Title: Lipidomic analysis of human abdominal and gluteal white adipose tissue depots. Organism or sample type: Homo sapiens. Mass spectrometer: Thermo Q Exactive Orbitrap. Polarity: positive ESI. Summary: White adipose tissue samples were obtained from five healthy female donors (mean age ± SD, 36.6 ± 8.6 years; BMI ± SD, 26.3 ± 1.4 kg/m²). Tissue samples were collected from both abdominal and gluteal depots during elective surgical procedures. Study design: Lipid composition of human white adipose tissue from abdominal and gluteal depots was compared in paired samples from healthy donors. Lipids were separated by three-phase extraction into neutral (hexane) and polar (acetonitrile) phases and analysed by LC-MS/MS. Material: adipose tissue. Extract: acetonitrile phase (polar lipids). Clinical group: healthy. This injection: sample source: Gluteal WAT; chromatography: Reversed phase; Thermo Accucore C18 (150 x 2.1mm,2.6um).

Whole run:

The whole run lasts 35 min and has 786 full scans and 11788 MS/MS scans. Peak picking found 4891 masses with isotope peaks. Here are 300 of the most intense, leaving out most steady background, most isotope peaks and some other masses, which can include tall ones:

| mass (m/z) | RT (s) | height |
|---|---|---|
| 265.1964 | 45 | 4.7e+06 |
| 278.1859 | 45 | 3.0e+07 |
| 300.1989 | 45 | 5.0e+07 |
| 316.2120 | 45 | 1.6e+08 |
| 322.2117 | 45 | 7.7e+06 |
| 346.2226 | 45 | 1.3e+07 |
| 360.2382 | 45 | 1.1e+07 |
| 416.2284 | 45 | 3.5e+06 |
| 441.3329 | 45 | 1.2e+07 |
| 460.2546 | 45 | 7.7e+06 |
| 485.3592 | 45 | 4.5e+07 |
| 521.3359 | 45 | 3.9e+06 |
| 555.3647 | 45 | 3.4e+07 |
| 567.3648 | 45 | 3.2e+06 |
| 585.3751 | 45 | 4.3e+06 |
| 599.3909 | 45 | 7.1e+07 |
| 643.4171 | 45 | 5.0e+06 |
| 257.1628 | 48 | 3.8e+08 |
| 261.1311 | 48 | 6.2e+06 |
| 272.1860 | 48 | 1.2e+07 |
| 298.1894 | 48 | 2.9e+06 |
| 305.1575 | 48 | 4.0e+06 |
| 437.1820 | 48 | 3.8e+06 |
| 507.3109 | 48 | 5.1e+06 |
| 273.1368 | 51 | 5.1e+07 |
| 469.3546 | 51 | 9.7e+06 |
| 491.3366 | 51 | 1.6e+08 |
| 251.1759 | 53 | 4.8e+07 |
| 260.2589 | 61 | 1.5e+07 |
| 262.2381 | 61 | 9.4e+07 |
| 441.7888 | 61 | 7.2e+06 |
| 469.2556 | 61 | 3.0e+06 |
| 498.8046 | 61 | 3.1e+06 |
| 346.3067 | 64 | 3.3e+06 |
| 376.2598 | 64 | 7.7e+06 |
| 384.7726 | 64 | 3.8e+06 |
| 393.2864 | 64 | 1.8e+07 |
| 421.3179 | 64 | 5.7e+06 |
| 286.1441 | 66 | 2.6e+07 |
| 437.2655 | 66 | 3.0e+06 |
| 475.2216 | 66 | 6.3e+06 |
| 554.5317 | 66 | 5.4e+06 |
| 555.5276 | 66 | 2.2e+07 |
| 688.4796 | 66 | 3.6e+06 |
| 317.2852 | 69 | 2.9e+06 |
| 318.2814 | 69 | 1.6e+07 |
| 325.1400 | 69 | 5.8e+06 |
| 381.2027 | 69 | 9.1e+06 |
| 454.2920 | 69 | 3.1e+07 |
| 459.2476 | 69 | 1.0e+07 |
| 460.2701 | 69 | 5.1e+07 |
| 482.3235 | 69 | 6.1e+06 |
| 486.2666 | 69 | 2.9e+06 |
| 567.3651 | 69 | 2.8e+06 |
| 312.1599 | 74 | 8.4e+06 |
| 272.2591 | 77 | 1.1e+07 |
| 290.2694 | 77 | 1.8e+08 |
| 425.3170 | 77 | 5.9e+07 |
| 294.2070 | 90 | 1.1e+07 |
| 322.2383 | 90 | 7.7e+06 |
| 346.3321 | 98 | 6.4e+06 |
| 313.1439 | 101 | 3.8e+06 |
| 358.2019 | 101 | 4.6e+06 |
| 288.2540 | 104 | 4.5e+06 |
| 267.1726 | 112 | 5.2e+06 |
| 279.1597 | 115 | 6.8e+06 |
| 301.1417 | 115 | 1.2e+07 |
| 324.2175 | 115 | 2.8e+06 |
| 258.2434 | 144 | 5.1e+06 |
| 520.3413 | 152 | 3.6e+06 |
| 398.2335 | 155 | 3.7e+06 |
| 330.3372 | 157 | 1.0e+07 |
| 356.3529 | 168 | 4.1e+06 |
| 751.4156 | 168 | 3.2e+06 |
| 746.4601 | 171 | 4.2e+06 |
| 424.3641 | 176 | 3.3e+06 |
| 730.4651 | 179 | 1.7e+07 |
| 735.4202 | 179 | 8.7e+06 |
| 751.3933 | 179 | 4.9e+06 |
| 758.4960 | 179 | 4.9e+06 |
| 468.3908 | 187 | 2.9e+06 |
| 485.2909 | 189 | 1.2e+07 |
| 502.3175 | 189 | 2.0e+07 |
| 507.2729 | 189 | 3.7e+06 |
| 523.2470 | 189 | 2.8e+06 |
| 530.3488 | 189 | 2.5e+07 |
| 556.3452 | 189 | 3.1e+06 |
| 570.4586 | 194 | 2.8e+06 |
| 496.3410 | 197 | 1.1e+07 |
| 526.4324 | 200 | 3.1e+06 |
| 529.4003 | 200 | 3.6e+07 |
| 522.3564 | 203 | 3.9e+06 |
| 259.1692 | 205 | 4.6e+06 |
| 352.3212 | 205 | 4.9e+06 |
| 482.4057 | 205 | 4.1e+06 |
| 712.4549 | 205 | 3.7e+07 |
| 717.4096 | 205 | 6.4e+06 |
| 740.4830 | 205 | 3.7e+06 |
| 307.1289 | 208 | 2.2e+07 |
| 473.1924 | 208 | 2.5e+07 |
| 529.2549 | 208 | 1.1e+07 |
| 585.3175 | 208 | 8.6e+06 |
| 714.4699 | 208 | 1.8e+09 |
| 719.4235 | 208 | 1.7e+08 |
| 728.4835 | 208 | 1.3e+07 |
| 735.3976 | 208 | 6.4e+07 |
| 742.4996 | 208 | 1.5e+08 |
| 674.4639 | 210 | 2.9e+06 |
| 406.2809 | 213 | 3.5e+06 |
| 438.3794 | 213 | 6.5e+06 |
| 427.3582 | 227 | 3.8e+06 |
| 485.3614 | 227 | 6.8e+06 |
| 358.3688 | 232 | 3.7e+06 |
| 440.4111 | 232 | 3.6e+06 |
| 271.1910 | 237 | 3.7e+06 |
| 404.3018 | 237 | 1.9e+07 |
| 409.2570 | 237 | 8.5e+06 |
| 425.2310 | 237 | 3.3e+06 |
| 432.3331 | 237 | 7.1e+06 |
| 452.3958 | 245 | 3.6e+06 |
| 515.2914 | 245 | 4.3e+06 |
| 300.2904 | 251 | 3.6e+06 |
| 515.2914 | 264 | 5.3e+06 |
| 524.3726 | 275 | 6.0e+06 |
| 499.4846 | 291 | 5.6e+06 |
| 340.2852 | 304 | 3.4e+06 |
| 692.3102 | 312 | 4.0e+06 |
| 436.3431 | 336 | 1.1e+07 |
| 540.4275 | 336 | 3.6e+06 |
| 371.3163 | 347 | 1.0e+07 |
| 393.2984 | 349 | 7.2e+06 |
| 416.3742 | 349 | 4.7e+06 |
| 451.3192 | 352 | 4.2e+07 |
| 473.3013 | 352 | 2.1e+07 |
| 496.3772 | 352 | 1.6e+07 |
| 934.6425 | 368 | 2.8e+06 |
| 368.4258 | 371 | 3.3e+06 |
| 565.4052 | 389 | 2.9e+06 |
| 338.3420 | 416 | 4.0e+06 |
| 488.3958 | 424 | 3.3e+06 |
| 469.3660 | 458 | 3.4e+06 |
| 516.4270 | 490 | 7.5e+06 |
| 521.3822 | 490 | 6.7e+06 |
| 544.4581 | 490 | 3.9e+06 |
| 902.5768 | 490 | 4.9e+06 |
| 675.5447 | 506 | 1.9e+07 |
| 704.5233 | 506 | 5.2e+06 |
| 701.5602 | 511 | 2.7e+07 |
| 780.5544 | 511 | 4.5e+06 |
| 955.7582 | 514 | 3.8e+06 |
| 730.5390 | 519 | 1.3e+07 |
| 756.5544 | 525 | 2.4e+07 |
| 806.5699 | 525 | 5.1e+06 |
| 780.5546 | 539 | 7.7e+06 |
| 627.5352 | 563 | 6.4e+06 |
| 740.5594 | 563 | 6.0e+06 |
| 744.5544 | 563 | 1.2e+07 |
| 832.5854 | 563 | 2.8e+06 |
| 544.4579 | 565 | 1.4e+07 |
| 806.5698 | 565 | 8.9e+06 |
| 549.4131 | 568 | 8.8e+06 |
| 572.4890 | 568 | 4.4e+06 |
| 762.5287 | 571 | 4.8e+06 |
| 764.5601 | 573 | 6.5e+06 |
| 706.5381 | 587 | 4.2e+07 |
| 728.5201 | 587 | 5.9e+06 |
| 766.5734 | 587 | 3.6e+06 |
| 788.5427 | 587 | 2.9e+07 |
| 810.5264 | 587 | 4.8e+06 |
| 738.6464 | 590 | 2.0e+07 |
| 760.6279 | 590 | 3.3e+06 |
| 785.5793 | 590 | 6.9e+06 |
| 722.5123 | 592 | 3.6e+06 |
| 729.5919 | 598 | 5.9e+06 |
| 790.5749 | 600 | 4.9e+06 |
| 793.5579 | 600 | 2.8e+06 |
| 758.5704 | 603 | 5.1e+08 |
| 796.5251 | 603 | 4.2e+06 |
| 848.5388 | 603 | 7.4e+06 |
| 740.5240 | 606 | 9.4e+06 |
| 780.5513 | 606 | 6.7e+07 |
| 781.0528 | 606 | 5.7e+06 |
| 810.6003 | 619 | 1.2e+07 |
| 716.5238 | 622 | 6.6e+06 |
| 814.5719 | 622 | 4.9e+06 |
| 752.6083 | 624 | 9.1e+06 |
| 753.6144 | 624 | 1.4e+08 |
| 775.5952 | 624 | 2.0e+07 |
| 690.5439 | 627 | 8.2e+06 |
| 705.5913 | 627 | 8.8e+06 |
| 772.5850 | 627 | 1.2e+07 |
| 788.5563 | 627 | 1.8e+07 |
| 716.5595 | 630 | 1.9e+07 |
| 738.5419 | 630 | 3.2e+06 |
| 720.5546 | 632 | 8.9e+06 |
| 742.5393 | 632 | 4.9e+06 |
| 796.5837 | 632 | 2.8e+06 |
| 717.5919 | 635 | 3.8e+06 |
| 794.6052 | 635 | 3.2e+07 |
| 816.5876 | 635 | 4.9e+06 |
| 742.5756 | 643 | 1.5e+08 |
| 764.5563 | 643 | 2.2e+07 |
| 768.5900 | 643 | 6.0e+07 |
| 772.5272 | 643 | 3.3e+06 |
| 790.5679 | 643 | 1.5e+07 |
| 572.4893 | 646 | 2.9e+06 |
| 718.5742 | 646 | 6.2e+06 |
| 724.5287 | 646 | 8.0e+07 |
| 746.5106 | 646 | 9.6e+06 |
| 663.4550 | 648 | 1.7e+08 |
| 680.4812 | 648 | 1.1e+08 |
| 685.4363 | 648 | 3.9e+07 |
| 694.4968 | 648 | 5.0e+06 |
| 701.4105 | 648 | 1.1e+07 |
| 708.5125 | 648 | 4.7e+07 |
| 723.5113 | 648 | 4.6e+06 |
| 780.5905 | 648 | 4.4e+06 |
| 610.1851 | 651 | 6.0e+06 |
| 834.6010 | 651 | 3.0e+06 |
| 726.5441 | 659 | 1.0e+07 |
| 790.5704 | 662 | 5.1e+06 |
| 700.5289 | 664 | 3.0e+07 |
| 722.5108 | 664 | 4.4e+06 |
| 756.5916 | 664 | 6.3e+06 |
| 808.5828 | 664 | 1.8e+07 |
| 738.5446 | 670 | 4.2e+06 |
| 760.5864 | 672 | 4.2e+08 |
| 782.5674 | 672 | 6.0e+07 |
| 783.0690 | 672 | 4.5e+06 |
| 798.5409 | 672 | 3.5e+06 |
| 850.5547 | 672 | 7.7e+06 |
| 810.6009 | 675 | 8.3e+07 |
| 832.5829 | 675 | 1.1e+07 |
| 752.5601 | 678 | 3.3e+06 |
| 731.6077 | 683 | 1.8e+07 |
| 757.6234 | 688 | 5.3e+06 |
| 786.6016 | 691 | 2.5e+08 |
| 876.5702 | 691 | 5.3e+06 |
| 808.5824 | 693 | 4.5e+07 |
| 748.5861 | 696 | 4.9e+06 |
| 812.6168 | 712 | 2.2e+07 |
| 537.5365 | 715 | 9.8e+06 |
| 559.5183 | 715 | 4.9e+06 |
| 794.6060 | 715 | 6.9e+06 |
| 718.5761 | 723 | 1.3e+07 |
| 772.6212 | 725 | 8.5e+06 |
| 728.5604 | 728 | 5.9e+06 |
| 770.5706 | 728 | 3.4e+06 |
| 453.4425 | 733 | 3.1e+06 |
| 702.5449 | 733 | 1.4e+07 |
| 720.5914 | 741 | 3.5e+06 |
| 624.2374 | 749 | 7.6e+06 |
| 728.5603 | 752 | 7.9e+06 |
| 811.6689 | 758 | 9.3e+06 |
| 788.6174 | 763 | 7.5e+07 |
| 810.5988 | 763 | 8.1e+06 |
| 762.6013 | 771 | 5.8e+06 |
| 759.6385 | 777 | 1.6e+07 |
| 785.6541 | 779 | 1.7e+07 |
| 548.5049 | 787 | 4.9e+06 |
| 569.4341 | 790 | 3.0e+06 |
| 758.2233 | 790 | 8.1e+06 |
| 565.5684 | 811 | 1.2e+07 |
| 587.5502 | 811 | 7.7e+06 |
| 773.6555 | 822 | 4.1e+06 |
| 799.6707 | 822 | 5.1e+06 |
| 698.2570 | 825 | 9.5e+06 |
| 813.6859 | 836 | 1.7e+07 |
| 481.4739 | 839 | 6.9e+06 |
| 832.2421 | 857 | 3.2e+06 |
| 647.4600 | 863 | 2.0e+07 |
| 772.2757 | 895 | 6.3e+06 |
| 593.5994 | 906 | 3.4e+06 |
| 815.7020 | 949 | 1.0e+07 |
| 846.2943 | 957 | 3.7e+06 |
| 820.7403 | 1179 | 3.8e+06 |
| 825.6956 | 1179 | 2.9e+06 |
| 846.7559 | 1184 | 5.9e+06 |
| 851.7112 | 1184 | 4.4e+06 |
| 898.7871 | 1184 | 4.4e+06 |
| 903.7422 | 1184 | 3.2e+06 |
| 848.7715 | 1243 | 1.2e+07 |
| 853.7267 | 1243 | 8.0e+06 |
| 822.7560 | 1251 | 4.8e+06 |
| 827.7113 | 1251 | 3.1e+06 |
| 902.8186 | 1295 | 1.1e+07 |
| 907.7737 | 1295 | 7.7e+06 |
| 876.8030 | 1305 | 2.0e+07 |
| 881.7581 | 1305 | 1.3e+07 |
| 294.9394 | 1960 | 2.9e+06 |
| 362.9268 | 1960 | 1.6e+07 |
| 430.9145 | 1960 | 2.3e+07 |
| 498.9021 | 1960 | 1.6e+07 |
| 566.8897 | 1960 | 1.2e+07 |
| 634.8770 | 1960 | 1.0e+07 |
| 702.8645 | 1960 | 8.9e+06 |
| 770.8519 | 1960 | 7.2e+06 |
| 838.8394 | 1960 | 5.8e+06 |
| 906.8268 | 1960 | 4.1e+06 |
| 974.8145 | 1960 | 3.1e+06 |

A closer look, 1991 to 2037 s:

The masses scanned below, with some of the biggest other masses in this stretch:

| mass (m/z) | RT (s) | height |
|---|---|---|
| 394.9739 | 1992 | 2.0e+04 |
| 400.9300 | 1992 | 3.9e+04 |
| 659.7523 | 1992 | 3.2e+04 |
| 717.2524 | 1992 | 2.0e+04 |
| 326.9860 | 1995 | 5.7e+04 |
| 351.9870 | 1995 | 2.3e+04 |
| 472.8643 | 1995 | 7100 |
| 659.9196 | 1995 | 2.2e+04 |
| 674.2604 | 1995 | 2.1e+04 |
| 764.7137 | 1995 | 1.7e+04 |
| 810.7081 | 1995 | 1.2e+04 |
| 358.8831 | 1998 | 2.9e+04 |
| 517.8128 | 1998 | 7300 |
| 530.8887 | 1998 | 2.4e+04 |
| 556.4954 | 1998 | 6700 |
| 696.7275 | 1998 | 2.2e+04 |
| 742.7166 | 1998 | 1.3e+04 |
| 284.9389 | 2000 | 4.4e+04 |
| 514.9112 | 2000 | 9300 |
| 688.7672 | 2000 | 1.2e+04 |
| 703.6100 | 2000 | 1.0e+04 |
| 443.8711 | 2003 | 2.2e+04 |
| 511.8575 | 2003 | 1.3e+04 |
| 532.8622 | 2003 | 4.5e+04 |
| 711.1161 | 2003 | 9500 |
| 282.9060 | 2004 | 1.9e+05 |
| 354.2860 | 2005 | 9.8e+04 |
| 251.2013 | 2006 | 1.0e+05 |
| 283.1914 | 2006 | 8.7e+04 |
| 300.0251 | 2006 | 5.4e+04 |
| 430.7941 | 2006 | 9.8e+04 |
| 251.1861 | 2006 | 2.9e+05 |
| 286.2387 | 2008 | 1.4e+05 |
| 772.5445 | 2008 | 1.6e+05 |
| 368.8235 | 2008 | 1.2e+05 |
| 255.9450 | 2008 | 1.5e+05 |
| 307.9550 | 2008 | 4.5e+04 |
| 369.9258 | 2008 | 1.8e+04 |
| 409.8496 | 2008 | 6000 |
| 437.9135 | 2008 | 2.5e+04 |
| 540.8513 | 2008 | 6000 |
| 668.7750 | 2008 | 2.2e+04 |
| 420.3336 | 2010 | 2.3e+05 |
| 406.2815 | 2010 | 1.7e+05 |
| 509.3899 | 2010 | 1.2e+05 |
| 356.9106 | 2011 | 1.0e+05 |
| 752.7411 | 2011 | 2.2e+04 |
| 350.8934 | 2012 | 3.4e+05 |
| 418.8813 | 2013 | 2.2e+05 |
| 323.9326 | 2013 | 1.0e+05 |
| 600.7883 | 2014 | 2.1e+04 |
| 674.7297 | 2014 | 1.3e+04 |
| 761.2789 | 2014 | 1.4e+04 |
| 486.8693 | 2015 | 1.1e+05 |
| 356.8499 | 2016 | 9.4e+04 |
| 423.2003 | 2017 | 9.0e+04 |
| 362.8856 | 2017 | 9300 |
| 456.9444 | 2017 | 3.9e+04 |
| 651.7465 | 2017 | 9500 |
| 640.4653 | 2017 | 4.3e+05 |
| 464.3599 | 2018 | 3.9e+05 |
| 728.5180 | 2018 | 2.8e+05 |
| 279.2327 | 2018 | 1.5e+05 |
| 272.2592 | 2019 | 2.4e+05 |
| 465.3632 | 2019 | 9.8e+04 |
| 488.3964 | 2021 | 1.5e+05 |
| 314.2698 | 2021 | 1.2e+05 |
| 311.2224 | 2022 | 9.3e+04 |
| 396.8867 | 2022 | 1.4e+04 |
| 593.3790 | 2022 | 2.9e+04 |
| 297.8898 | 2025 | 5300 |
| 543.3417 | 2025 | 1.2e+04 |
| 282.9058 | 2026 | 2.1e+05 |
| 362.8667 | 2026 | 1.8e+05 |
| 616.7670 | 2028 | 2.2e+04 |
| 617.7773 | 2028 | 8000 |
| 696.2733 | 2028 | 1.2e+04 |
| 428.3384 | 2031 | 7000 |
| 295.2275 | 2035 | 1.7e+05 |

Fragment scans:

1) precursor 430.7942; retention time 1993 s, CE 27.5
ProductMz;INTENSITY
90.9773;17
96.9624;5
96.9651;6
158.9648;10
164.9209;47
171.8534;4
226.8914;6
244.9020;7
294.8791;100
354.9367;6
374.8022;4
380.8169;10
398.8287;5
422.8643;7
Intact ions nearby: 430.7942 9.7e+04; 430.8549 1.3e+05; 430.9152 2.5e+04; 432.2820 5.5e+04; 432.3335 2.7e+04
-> Reads as inorganic or metal-containing ion. The spectrum may be mixed.

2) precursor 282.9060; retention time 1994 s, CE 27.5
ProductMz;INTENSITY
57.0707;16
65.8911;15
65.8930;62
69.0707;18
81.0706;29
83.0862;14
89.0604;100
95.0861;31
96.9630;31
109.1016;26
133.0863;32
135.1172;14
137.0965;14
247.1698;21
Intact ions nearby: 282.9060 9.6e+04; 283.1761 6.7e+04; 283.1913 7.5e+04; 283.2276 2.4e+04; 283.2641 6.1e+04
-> Low-mass fragments fit 81.0706 C6H9+. The spectrum may be mixed.

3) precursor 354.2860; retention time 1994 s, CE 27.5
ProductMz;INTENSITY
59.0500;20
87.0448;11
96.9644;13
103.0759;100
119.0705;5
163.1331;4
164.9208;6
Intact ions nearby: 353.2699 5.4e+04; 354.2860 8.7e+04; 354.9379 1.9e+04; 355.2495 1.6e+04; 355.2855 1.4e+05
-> Likely formula C17H36O6 ([M+NH4]+, ion C17H40NO6+). Class: Organooxygen compounds.
Structure candidates for C17H36O6 [M+NH4]+, most likely first: CCCCOCCOCCOCOCCOCCOCCCC, p=0.42; other, p=0.58
Peak assignments: 59.0500 C3H7O+; 87.0448 C4H7O2+; 103.0759 C5H11O2+; 119.0705 C5H11O3+; 163.1331 C8H19O3+

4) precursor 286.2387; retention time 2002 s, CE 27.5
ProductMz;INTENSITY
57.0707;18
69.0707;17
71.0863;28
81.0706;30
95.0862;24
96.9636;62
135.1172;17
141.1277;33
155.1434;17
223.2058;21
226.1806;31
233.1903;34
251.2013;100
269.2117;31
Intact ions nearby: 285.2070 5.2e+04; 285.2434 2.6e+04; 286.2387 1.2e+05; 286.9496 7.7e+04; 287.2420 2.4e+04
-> The ion is C16H32NO3+.
Peak assignments: 57.0707 C4H9+; 69.0707 C5H9+; 71.0863 C5H11+; 81.0706 C6H9+; 95.0862 C7H11+; 135.1172 C10H15+; 141.1277 C9H17O+; 155.1434 C10H19O+; 223.2058 C15H27O+ (CH5NO2 lost); 226.1806 C13H24NO2+ (C3H8O lost); 233.1903 C16H25O+ (2 H2O + NH3 lost); 251.2013 C16H27O2+ (H2O + NH3 lost); 269.2117 C16H29O3+ (NH3 lost)

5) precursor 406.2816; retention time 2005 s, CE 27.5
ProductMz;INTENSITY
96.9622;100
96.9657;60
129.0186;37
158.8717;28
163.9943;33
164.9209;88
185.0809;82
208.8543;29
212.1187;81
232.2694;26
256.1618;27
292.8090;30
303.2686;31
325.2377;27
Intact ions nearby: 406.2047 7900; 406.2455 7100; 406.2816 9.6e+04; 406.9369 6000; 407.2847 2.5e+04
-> The ion is C20H40NO7+. A better scan would help confirm this. Some main peaks are unassigned, so the spectrum may be mixed.

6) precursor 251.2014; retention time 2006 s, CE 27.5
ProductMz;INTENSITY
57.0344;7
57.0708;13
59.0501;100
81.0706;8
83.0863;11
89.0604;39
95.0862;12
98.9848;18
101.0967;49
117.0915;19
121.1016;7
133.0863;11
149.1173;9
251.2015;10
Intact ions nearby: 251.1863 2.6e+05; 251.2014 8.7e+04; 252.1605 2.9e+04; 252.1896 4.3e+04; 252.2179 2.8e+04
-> Likely formula C16H26O2 ([M+H]+, ion C16H27O2+). The spectrum may be mixed.
Peak assignments: 57.0344 C3H5O+; 57.0708 C4H9+; 59.0501 C3H7O+; 81.0706 C6H9+; 83.0863 C6H11+; 95.0862 C7H11+; 101.0967 C6H13O+; 117.0915 C6H13O2+; 121.1016 C9H13+; 251.2015 precursor

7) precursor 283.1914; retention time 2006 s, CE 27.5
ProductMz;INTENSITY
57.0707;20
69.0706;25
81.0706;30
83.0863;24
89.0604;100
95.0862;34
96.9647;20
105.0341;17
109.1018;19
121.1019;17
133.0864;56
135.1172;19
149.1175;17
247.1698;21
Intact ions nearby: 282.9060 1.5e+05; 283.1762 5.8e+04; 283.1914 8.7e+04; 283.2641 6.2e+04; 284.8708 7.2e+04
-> Tentative composition C16H27O4+. The spectrum may be mixed.
Peak assignments: 57.0707 C4H9+; 69.0706 C5H9+; 81.0706 C6H9+; 83.0863 C6H11+; 95.0862 C7H11+; 105.0341 C7H5O+; 109.1018 C8H13+; 121.1019 C9H13+; 135.1172 C10H15+; 149.1175 C7H17O3+; 247.1698 C16H23O2+ (2 H2O lost)

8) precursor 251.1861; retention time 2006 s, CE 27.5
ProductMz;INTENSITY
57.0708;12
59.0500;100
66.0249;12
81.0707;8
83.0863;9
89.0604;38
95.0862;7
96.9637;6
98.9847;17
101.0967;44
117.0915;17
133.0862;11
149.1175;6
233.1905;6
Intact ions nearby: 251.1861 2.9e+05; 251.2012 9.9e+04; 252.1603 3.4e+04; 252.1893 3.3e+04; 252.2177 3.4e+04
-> Likely formula C12H26O5 ([M+H]+, ion C12H27O5+).
Peak assignments: 57.0708 C4H9+; 59.0500 C3H7O+; 81.0707 C6H9+; 83.0863 C6H11+; 89.0604 C4H9O2+; 95.0862 C7H11+; 101.0967 C6H13O+; 117.0915 C6H13O2+; 133.0862 C6H13O3+; 149.1175 C7H17O3+

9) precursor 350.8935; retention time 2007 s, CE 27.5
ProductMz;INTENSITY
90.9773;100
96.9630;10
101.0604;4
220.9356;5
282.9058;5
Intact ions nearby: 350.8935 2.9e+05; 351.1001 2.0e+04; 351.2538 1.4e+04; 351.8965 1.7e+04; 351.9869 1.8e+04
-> Reads as inorganic or metal-containing ion.

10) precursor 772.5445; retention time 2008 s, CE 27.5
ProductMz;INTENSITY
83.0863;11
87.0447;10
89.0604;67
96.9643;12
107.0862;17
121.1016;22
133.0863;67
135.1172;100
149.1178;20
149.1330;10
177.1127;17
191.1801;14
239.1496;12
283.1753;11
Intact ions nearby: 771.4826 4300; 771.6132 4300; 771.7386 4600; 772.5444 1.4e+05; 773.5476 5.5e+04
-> Tentative composition C38H78NO14+. The call may need more than this one scan.
Peak assignments: 83.0863 C6H11+; 87.0447 C4H7O2+; 89.0604 C4H9O2+; 107.0862 C8H11+; 121.1016 C9H13+; 133.0863 C6H13O3+; 135.1172 C10H15+; 149.1178 C7H17O3+; 149.1330 C11H17+; 177.1127 C8H17O4+; 191.1801 C14H23+; 239.1496 C10H23O6+; 283.1753 C12H27O7+

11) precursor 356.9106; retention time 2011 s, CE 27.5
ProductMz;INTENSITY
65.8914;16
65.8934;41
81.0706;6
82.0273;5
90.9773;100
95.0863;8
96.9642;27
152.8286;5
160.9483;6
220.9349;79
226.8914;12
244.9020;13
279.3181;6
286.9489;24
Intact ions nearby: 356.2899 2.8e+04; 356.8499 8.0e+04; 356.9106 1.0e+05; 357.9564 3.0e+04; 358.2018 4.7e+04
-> Reads as inorganic or metal-containing ion. The spectrum may be mixed.

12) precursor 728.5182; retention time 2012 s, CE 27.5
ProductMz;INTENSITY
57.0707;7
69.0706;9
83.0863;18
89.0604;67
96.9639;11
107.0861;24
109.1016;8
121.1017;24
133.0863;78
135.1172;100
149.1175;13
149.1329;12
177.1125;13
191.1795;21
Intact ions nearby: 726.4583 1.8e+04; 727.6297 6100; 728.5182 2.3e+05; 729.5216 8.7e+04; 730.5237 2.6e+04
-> Tentative composition C36H74NO13+. The call may need more than this one scan.
Structure candidates for C36H70O13 [M+NH4]+, most likely first: CCCCCCCCCC(=O)OCCOCCOCCOCCOCCOCCOCCOCCOCCOCCOC(=O)CCCCC, p=0.12; CCCCC(CC)C(=O)OCCOCCOCCOCCOCCOCCOCCOCCOCCOCCOC(=O)C(CC)CCCC, p=0.08; CCCCCCCC(=O)OCCOCCOCCOCCOCCOCCOCCOCCOCCOCCOC(=O)C(CC)CCCC, p=0.04; other, p=0.76
Peak assignments: 57.0707 C4H9+; 69.0706 C5H9+; 83.0863 C6H11+; 89.0604 C4H9O2+; 107.0861 C8H11+; 109.1016 C8H13+; 121.1017 C9H13+; 133.0863 C6H13O3+; 135.1172 C10H15+; 149.1175 C7H17O3+; 149.1329 C11H17+; 177.1125 C8H17O4+; 191.1795 C14H23+

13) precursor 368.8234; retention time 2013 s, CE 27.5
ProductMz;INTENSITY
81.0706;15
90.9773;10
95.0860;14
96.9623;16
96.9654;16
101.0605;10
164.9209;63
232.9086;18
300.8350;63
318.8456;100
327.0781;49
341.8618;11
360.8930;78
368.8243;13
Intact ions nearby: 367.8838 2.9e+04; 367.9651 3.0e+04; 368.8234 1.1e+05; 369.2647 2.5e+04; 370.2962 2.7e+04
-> Reads as inorganic or metal-containing ion.

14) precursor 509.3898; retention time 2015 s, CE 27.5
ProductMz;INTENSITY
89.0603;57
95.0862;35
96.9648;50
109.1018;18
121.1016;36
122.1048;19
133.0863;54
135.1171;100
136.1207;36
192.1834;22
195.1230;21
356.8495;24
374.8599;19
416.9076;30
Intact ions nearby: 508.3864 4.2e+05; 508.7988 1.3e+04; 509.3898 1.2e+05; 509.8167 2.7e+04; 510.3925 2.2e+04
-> Likely formula C26H50O8 ([M+NH4]+, ion C26H54NO8+). The selected precursor is its M+1 isotope peak.

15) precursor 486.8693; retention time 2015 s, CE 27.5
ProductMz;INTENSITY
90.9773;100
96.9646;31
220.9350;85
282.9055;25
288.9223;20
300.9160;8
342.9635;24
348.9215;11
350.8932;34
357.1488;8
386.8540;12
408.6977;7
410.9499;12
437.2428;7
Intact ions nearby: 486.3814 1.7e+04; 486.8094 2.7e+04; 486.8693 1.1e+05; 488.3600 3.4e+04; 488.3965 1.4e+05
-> Reads as inorganic or metal-containing ion.

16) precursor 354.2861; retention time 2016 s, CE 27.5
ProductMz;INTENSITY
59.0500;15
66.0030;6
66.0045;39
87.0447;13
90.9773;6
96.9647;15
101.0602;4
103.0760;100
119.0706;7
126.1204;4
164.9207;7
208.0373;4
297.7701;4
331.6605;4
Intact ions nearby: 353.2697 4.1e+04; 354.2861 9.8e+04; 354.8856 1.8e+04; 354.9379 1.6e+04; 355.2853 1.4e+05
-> Likely formula C17H36O6 ([M+NH4]+, ion C17H40NO6+). Class: Organooxygen compounds. A better scan would help confirm this.
Structure candidates for C17H36O6 [M+NH4]+, most likely first: CCCCOCCOCCOCOCCOCCOCCCC, p=0.38; other, p=0.62
Peak assignments: 59.0500 C3H7O+; 87.0447 C4H7O2+; 101.0602 C5H9O2+; 103.0760 C5H11O2+; 119.0706 C5H11O3+

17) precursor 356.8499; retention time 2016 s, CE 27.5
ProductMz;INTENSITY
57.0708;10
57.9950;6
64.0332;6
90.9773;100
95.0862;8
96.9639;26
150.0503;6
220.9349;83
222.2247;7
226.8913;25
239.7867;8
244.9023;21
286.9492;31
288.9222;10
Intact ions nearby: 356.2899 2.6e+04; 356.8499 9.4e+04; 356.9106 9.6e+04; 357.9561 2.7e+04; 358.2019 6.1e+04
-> Reads as inorganic or metal-containing ion. The spectrum may be mixed.

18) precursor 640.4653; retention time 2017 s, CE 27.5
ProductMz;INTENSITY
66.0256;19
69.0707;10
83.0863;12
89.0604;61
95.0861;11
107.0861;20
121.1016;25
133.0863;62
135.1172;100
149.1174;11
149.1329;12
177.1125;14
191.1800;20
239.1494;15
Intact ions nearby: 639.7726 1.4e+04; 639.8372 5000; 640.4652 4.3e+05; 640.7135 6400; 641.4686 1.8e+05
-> Tentative composition C32H66NO11+. The call may need more than this one scan.
Peak assignments: 69.0707 C5H9+; 83.0863 C6H11+; 89.0604 C4H9O2+; 95.0861 C7H11+; 107.0861 C8H11+; 121.1016 C9H13+; 133.0863 C6H13O3+; 135.1172 C10H15+; 149.1174 C7H17O3+; 149.1329 C11H17+; 177.1125 C8H17O4+; 191.1800 C14H23+; 239.1494 C10H23O6+

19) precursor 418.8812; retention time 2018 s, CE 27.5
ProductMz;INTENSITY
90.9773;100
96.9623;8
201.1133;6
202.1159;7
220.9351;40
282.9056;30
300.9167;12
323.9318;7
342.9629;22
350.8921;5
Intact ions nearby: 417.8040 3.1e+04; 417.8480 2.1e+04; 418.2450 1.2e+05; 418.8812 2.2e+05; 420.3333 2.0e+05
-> Reads as inorganic or metal-containing ion.

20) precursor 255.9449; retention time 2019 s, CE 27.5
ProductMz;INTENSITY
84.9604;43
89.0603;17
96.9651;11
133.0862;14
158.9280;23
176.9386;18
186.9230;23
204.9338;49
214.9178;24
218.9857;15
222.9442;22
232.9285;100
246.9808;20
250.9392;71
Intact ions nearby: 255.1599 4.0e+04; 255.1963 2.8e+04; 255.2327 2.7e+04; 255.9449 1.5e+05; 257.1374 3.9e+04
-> Reads as inorganic or metal-containing ion.

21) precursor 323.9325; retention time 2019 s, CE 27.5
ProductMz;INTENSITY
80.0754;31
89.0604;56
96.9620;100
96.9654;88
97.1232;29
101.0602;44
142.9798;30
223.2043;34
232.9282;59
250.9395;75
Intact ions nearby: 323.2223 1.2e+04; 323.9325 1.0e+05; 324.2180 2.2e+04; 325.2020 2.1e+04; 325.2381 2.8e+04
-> Reads as inorganic or metal-containing ion.

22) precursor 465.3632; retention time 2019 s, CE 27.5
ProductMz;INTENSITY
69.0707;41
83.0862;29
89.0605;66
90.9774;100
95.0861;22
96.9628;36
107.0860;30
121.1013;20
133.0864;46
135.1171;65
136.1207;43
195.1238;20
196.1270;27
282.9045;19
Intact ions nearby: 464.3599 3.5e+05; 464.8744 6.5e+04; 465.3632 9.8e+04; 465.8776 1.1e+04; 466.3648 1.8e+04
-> Low-mass fragments fit 135.1171 C10H15+, 133.0864 C6H13O3+, 121.1013 C9H13+, 107.0860 C8H11+, 95.0861 C7H11+, 89.0605 C4H9O2+, 83.0862 C6H11+, 69.0707 C5H9+. Often a marker: 133.0864 (polyethylene glycol unit), 89.0605 (polyethylene glycol unit); isomers are possible.

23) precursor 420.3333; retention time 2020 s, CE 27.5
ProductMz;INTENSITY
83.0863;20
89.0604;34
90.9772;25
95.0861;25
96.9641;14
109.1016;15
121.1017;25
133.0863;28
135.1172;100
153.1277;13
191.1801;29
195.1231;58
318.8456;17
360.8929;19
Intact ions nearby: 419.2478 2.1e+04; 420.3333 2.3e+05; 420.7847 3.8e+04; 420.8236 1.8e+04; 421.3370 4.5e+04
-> Likely formula C22H42O6 ([M+NH4]+, ion C22H46NO6+). A better scan would help confirm this.
Peak assignments: 83.0863 C6H11+; 95.0861 C7H11+; 109.1016 C8H13+; 121.1017 C9H13+; 135.1172 C10H15+; 153.1277 C10H17O+; 191.1801 C14H23+; 195.1231 C8H19O5+

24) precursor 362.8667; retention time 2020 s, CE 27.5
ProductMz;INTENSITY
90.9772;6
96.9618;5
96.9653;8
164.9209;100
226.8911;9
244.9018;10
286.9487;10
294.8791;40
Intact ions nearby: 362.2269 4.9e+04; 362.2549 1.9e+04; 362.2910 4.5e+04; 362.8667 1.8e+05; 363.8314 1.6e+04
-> Reads as inorganic or metal-containing ion.

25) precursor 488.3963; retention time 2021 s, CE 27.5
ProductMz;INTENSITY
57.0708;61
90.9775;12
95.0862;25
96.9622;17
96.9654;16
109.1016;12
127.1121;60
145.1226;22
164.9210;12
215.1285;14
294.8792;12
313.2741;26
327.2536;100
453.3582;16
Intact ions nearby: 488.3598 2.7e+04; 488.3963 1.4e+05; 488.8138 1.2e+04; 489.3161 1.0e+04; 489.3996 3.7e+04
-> Tentative composition C27H54NO6+.
Peak assignments: 57.0708 C4H9+; 95.0862 C7H11+; 109.1016 C8H13+; 127.1121 C8H15O+; 145.1226 C8H17O2+; 215.1285 C11H19O4+; 313.2741 C19H37O3+; 327.2536 C19H35O4+; 453.3582 C27H49O5+ (H2O + NH3 lost)

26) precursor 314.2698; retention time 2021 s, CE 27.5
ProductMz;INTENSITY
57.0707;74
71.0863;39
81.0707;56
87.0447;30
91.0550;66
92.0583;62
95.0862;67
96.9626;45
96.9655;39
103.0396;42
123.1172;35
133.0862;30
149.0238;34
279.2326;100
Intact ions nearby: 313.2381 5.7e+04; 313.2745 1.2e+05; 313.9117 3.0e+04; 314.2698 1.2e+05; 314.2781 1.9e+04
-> Neutral losses: H2O + NH3 to 279.2326. Low-mass fragments fit 133.0862 C6H13O3+, 123.1172 C9H15+, 103.0396 C4H7O3+, 95.0862 C7H11+, 91.0550 C7H7+, 87.0447 C4H7O2+, 81.0707 C6H9+, 71.0863 C5H11+. Often a marker: 133.0862 (polyethylene glycol unit), 91.0550 (benzyl or tropylium); isomers are possible. The spectrum may be mixed.

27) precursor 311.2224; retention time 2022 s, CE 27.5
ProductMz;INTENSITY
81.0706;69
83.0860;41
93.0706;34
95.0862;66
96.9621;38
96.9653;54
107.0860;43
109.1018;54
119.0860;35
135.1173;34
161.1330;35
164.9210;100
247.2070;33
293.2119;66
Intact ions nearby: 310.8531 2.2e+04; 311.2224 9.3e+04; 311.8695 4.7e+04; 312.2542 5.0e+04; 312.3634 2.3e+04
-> Tentative composition C18H31O4+.
Peak assignments: 81.0706 C6H9+; 83.0860 C6H11+; 93.0706 C7H9+; 95.0862 C7H11+; 107.0860 C8H11+; 109.1018 C8H13+; 119.0860 C9H11+; 135.1173 C10H15+; 161.1330 C12H17+; 247.2070 C17H27O+ (CH2O2 + H2O lost); 293.2119 C18H29O3+ (H2O lost)

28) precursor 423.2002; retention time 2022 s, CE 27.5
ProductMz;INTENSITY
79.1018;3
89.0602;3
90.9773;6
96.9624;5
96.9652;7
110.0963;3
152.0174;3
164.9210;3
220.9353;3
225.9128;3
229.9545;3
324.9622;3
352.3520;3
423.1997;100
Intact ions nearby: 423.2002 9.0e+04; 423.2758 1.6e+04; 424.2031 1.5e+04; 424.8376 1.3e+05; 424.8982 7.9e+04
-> The ion is C20H32NaO8+. This ion alone may not settle the call.

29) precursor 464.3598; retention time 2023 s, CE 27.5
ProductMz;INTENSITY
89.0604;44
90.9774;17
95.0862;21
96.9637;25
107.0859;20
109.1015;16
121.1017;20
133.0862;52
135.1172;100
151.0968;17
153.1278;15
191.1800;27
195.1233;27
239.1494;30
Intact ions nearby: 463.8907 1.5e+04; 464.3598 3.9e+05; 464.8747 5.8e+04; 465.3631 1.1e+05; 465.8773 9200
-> Candidate ion formulas, none certain: C24H50NO7+ 0.76. If right, neutral C24H46O7, [M+NH4]+. If C24H50NO7+: peaks explained: 239.1494 C10H23O6+, 195.1233 C8H19O5+, 191.1800 C14H23+, 153.1278 C10H17O+, 151.0968 C6H15O4+, 135.1172 C10H15+, 121.1017 C9H13+, 109.1015 C8H13+, 107.0859 C8H11+, 95.0862 C7H11+.

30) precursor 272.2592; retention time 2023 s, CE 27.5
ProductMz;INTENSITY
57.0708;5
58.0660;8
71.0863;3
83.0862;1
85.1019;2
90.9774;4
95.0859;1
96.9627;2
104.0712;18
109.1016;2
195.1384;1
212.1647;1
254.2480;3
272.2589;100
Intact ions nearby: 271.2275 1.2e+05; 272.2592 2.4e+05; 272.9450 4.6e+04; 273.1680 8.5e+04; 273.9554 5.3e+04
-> [M+H]+ of C16H33NO2; probably 2-(Dodecyldimethylammonio)acetate, CCCCCCCCCCCC[N+](C)(C)CC(=O)[O-] or a near isomer.
Peak assignments: 57.0708 C4H9+; 58.0660 C3H8N+; 71.0863 C5H11+; 83.0862 C6H11+; 85.1019 C6H13+; 95.0859 C7H11+; 104.0712 C4H10NO2+; 109.1016 C8H13+; 254.2480 C16H32NO+ (H2O lost); 272.2589 precursor

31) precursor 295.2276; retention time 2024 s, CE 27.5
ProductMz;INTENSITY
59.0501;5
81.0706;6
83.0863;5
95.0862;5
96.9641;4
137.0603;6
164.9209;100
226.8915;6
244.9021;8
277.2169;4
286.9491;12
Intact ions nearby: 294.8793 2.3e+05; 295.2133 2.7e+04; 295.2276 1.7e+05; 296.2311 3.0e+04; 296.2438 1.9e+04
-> Likely formula C18H30O3 ([M+H]+, ion C18H31O3+). Some main peaks are unassigned, so the spectrum may be mixed. The spectrum may be mixed.

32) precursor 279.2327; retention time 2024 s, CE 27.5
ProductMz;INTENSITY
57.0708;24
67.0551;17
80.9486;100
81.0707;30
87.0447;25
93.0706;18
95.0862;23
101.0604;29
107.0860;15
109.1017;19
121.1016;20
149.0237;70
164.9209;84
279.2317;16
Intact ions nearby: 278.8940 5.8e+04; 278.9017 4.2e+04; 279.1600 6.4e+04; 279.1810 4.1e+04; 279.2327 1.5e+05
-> Tentative composition C18H31O2+. The spectrum may be mixed.

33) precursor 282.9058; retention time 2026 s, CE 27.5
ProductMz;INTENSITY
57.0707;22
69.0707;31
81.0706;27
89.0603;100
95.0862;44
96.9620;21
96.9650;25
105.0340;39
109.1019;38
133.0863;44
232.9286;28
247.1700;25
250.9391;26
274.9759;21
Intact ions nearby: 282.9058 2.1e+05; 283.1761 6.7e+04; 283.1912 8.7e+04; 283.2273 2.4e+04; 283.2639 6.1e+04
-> Low-mass fragments fit 81.0706 C6H9+, 69.0707 C5H9+. The spectrum may be mixed.

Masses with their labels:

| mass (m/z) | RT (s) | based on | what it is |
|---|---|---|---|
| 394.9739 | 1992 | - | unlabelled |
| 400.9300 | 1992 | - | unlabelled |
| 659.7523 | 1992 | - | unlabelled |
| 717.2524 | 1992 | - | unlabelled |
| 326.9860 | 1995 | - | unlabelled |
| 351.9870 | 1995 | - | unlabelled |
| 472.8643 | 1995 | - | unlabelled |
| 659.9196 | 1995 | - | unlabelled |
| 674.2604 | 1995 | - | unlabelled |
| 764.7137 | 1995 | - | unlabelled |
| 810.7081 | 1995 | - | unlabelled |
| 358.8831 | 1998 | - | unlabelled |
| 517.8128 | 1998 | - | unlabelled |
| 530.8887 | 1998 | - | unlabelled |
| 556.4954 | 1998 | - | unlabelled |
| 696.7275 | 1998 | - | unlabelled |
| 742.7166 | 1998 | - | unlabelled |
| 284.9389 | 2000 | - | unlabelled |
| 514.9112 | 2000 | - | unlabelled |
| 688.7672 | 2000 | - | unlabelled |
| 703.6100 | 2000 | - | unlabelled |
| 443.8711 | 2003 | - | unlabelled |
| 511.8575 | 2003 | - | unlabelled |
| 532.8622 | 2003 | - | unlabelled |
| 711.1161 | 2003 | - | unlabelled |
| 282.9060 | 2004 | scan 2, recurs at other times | unlabelled (perhaps background, or a peak's tail) |
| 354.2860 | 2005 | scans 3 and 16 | probably C17H36O6 [M+NH4]+ |
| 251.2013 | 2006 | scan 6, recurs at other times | probably C16H26O2 [M+H]+ (the spectrum may be mixed) (perhaps background, or a peak's tail) |
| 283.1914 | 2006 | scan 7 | tentatively C16H27O4+ (the spectrum may be mixed) |
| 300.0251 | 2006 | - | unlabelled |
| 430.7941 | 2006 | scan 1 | probably an inorganic or metal-containing ion |
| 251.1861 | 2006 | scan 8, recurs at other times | probably C12H26O5 [M+H]+ (perhaps background, or a peak's tail) |
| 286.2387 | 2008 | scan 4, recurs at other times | C16H32NO3+ (perhaps background, or a peak's tail) |
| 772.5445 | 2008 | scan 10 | tentatively C38H78NO14+ |
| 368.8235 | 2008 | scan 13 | probably an inorganic or metal-containing ion |
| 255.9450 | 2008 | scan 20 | probably an inorganic or metal-containing ion |
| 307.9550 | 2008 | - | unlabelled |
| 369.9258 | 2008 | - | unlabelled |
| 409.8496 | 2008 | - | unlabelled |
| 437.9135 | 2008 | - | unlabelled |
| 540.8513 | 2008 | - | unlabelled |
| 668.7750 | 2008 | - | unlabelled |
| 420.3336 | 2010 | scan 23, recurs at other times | probably C22H42O6 [M+NH4]+ (perhaps background, or a peak's tail) |
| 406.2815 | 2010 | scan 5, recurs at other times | probably C20H40NO7+ (the spectrum may be mixed) (perhaps background, or a peak's tail) |
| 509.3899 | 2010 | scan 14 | perhaps an isotope peak of C26H54NO8+ |
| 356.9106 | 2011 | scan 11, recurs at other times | probably an inorganic or metal-containing ion (perhaps background, or a peak's tail) |
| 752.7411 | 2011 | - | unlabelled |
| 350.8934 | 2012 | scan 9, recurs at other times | probably an inorganic or metal-containing ion (perhaps background, or a peak's tail) |
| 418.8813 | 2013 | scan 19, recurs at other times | probably an inorganic or metal-containing ion (perhaps background, or a peak's tail) |
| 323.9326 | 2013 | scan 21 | probably an inorganic or metal-containing ion |
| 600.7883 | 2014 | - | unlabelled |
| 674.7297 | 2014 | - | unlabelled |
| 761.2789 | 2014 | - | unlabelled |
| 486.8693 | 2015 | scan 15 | probably an inorganic or metal-containing ion |
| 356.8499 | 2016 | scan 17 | probably an inorganic or metal-containing ion |
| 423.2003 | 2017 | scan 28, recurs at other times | probably C20H32NaO8+ (perhaps background, or a peak's tail) |
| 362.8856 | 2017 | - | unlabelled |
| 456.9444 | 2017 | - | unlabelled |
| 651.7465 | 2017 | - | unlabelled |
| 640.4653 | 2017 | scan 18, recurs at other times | tentatively C32H66NO11+ (perhaps background, or a peak's tail) |
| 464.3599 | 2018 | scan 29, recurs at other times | unlabelled (perhaps background, or a peak's tail) |
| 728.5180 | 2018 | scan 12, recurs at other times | tentatively C36H74NO13+ (perhaps background, or a peak's tail) |
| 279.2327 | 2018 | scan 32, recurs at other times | tentatively C18H31O2+ (the spectrum may be mixed) (perhaps background, or a peak's tail) |
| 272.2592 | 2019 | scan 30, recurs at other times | likely 2-(Dodecyldimethylammonio)acetate or an isomer, C16H33NO2 [M+H]+, usually a lab contaminant (perhaps background, or a peak's tail) |
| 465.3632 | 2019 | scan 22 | unlabelled |
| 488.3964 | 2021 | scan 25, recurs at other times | tentatively C27H54NO6+ (perhaps background, or a peak's tail) |
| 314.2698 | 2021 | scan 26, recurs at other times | unlabelled (perhaps background, or a peak's tail) |
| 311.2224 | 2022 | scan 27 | tentatively C18H31O4+ |
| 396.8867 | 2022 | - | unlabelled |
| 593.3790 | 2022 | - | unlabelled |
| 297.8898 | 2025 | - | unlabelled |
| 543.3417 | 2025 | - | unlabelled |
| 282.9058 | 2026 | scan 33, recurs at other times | unlabelled (perhaps background, or a peak's tail) |
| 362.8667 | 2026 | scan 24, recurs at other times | probably an inorganic or metal-containing ion (perhaps background, or a peak's tail) |
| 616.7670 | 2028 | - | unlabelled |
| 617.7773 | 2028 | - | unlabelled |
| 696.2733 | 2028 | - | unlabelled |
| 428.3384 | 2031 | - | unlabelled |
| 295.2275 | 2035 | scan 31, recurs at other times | probably C18H30O3 [M+H]+ (the spectrum may be mixed) (perhaps background, or a peak's tail) |